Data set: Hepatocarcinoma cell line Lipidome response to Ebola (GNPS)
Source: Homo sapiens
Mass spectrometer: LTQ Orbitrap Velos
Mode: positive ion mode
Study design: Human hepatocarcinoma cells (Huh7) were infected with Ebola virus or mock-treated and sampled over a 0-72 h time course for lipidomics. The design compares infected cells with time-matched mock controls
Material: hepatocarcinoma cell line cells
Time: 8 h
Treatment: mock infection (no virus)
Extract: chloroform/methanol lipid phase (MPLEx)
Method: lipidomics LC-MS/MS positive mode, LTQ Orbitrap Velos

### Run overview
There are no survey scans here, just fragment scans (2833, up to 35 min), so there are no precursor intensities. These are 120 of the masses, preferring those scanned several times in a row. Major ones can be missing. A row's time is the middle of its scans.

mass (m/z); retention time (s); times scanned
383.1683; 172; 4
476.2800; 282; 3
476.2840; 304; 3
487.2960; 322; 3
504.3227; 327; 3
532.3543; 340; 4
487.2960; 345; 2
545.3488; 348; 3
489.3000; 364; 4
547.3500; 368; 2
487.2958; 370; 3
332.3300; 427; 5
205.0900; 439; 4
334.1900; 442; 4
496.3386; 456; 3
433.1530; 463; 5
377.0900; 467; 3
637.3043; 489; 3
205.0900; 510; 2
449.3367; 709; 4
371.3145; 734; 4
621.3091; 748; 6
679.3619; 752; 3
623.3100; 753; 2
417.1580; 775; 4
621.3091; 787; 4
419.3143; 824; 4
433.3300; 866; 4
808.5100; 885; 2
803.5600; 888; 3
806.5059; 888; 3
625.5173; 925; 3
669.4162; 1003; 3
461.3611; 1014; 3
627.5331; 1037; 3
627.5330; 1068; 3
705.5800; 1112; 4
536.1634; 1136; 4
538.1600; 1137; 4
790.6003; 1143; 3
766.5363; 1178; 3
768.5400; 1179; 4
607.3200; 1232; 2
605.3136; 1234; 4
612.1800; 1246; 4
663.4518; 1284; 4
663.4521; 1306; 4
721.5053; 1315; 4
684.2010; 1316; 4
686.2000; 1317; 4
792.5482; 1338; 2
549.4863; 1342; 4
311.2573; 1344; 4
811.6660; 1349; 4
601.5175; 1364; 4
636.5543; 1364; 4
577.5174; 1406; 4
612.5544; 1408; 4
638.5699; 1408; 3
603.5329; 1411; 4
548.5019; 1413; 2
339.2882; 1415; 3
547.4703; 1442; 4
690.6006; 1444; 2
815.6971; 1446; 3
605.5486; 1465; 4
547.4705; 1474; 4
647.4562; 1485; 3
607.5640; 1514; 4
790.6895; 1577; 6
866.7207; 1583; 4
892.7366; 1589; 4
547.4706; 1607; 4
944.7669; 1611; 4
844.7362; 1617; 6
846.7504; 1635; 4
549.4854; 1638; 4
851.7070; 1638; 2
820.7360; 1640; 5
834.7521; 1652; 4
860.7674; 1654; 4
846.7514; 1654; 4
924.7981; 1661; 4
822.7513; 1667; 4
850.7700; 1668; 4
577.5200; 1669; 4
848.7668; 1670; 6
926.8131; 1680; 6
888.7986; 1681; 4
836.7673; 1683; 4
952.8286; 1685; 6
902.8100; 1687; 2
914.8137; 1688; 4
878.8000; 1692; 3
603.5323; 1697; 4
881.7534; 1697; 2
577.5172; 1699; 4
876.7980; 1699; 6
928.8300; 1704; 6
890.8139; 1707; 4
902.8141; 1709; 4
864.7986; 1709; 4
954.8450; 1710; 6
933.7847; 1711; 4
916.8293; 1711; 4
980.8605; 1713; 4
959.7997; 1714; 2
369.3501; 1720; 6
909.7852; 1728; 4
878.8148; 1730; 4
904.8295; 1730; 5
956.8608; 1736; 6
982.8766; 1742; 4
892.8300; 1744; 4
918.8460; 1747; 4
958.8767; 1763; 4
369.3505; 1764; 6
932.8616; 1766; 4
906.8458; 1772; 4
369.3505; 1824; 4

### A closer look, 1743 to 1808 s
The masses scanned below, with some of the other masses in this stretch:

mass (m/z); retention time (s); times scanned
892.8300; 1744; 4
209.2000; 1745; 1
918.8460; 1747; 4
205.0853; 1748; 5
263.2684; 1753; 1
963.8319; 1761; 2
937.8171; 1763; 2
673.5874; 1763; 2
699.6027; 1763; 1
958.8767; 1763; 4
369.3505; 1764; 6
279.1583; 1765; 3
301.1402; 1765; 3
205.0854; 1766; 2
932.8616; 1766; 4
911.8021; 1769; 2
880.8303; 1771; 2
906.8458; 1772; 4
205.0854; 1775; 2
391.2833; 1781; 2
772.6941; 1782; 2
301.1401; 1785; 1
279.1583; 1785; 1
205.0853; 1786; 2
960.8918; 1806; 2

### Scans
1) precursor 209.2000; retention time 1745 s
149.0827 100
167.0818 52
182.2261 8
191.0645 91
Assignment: Likely siloxane background ion. This scan alone may not settle the call.

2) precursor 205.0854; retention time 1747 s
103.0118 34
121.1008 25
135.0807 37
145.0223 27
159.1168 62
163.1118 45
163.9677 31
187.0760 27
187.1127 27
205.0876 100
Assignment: Tentative composition C12H13O3+.

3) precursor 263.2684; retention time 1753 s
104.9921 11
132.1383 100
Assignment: Tentative composition C14H35N2O2+.
Peak assignments:
132.1383 = C7H18NO+

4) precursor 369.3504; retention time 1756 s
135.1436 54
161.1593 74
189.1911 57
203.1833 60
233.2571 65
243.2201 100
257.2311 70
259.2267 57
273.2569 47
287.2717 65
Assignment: Tentative composition C27H45+. Some main peaks are unassigned, so the spectrum may be mixed.

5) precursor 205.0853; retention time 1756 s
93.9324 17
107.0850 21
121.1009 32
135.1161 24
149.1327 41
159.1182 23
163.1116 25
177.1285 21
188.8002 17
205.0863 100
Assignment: Tentative composition C12H13O3+. This scan alone may not settle the call.

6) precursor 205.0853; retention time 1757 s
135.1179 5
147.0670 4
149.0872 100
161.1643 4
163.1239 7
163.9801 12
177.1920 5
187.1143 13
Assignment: Tentative composition C12H13O3+. This scan alone may not settle the call. Some main peaks are unassigned, so the spectrum may be mixed.

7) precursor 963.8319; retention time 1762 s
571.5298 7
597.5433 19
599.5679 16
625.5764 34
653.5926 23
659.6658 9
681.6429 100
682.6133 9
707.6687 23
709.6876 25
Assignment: Tentative composition C61H112NaO6+. This scan alone may not settle the call.

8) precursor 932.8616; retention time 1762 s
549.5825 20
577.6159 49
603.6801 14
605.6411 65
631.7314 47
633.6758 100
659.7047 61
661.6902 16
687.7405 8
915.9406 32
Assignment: Ion formula C59H114NO6+; adduct and structure open. Likely class: Glycerolipids. This scan alone may not settle the call.
Peak assignments:
659.7047 = C46H91O+
603.6801 = C43H87+

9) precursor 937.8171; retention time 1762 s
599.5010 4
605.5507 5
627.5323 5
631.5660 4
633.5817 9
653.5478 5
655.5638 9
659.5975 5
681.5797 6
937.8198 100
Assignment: Ion C59H110NaO6+, likely [M+Na]+ of C59H110O6; structure open. Likely class: Glycerolipids.
Peak assignments:
937.8198 = C59H110NaO6+ precursor
681.5797 = C43H78NaO4+
659.5975 = C43H79O4+
653.5478 = C41H74NaO4+
633.5817 = C41H77O4+
631.5660 = C41H75O4+
605.5507 = C39H73O4+

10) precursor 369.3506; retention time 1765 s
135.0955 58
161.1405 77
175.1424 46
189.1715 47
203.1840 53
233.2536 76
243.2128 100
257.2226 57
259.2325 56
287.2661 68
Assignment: Tentative composition C27H45+. This scan alone may not settle the call. Some main peaks are unassigned, so the spectrum may be mixed.

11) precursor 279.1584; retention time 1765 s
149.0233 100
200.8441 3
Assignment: Ion C16H23O4+, likely [M+H]+ of C16H22O4; structure open. Likely class: Benzene and substituted derivatives.
Peak assignments:
149.0233 = C8H5O3+
Possible structures for C16H22O4 [M+H]+ (probability):
Dibutyl phthalate, CCCCOC(=O)c1ccccc1C(=O)OCCCC: 0.27
Diisobutyl phthalate, CC(C)COC(=O)c1ccccc1C(=O)OCC(C)C: 0.07
Octyl hydrogen phthalate, CCCCCCCCOC(=O)c1ccccc1C(=O)O: 0.07
other: 0.59

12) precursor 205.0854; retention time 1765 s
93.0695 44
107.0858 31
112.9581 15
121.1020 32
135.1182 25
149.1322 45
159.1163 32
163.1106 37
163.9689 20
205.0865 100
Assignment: Ion formula C12H13O3+; adduct and structure open. This scan alone may not settle the call.

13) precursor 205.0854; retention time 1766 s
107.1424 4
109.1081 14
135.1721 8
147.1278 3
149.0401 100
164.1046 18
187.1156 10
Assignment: Ion formula C12H13O3+; adduct and structure open. This scan alone may not settle the call.

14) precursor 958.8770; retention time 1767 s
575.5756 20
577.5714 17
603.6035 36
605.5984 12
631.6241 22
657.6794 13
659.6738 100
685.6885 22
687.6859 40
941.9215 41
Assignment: Ion formula C61H116NO6+; adduct and structure open. This scan alone may not settle the call.

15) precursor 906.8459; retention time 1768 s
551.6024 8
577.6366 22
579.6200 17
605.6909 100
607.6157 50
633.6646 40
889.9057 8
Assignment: Tentative composition C57H112NO6+. This scan alone may not settle the call.

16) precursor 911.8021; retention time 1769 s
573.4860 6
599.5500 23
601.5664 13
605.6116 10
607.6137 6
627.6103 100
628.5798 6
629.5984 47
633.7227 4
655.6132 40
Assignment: Ion formula C57H108NaO6+; adduct and structure open. This scan alone may not settle the call.

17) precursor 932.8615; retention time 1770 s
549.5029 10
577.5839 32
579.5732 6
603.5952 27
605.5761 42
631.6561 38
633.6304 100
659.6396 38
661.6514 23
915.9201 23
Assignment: Appears at about the same time as scan 9, and together they fit one molecule, C59H110O6, as [M+Na]+ there and [M+NH4]+ here. The ion is then C59H114NO6+.

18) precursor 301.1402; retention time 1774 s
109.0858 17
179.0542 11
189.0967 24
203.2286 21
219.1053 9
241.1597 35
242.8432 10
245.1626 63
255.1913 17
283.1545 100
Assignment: Tentative composition C16H22NaO4+. This scan alone may not settle the call.

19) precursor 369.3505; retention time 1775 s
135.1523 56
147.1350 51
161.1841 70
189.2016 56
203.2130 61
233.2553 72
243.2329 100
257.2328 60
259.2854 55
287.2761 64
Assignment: Ion formula C27H45+; adduct and structure open. This scan alone may not settle the call. Some main peaks are unassigned, so the spectrum may be mixed.

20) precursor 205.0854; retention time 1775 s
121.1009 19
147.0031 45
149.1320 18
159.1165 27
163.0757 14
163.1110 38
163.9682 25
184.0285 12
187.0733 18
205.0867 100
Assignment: Tentative composition C12H13O3+. This scan alone may not settle the call.

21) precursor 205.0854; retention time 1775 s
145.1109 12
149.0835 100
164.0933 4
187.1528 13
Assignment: Tentative composition C12H13O3+. This scan alone may not settle the call. Some main peaks are unassigned, so the spectrum may be mixed.

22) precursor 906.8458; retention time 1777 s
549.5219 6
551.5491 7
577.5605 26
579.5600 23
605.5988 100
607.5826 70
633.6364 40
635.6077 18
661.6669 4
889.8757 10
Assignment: Tentative composition C57H112NO6+. This scan alone may not settle the call.

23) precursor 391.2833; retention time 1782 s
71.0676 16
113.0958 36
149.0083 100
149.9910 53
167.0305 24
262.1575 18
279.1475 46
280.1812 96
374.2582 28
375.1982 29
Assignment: Ion formula C24H39O4+; adduct and structure open. This scan alone may not settle the call. Some main peaks are unassigned, so the spectrum may be mixed.

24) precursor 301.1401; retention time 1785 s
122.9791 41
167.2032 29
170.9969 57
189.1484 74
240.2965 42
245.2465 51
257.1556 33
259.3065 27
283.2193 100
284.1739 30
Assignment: Tentative composition C16H22NaO4+. This scan alone may not settle the call.

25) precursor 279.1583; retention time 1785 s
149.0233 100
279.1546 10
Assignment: Ion C16H23O4+, likely [M+H]+ of C16H22O4; structure open. Likely class: Benzene and substituted derivatives.
Peak assignments:
149.0233 = C8H5O3+
Possible structures for C16H22O4 [M+H]+ (probability):
Dibutyl phthalate, CCCCOC(=O)c1ccccc1C(=O)OCCCC: 0.46
Diisobutyl phthalate, CC(C)COC(=O)c1ccccc1C(=O)OCC(C)C: 0.06
Octyl hydrogen phthalate, CCCCCCCCOC(=O)c1ccccc1C(=O)O: 0.04
other: 0.44

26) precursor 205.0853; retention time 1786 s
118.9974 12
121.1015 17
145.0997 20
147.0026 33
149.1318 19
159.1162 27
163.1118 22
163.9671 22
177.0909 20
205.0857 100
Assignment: Tentative composition C12H13O3+. This scan alone may not settle the call.

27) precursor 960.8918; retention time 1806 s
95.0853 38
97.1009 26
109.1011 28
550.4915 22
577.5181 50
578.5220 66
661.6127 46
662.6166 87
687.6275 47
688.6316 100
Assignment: [M+NH4]+ of TG 58:2, C61H114O6 (rule-based lipid annotation).
Peak assignments:
687.6275 = C45H83O4+
661.6127 = C43H81O4+
577.5181 = C37H69O4+
109.1011 = C8H13+
97.1009 = C7H13+
95.0853 = C7H11+

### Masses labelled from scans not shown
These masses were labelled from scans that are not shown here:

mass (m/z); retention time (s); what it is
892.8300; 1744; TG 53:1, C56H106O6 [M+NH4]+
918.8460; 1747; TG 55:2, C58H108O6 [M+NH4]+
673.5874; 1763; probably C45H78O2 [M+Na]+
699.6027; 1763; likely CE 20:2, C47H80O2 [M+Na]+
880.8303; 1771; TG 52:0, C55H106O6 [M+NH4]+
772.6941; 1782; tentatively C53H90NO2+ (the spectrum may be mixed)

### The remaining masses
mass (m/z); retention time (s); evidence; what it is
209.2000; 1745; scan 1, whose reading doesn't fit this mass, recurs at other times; unknown (perhaps background, or a peak's tail)
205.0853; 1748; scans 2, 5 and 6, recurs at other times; tentatively C12H13O3+ (perhaps background, or a peak's tail)
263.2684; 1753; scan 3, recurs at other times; tentatively C14H35N2O2+ (perhaps background, or a peak's tail)
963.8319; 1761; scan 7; tentatively C61H112NaO6+
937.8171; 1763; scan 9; probably C59H110O6 [M+Na]+
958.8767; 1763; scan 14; probably C61H116NO6+
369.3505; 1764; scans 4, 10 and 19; tentatively C27H45+ (the spectrum may be mixed)
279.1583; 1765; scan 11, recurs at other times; probably C16H22O4 [M+H]+ (perhaps background, or a peak's tail)
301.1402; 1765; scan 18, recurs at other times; tentatively C16H22NaO4+ (perhaps background, or a peak's tail)
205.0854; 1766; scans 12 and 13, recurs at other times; probably C12H13O3+ (perhaps background, or a peak's tail)
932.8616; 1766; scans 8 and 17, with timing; probably [M+NH4]+ of the molecule that gives 937.8171 (C59H110O6)
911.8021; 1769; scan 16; probably C57H108NaO6+
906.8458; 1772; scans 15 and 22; tentatively C57H112NO6+
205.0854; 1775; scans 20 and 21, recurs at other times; tentatively C12H13O3+ (perhaps background, or a peak's tail)
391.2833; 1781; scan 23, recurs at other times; probably C24H39O4+ (the spectrum may be mixed) (perhaps background, or a peak's tail)
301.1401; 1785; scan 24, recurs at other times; tentatively C16H22NaO4+ (perhaps background, or a peak's tail)
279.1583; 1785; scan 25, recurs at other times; probably C16H22O4 [M+H]+ (perhaps background, or a peak's tail)
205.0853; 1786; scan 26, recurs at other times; tentatively C12H13O3+ (perhaps background, or a peak's tail)
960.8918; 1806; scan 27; TG 58:2, C61H114O6 [M+NH4]+

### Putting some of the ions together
- At 1763 s, 2 masses probably come from one molecule, C59H110O6: 937.8171 [M+Na]+ and 932.8616 [M+NH4]+.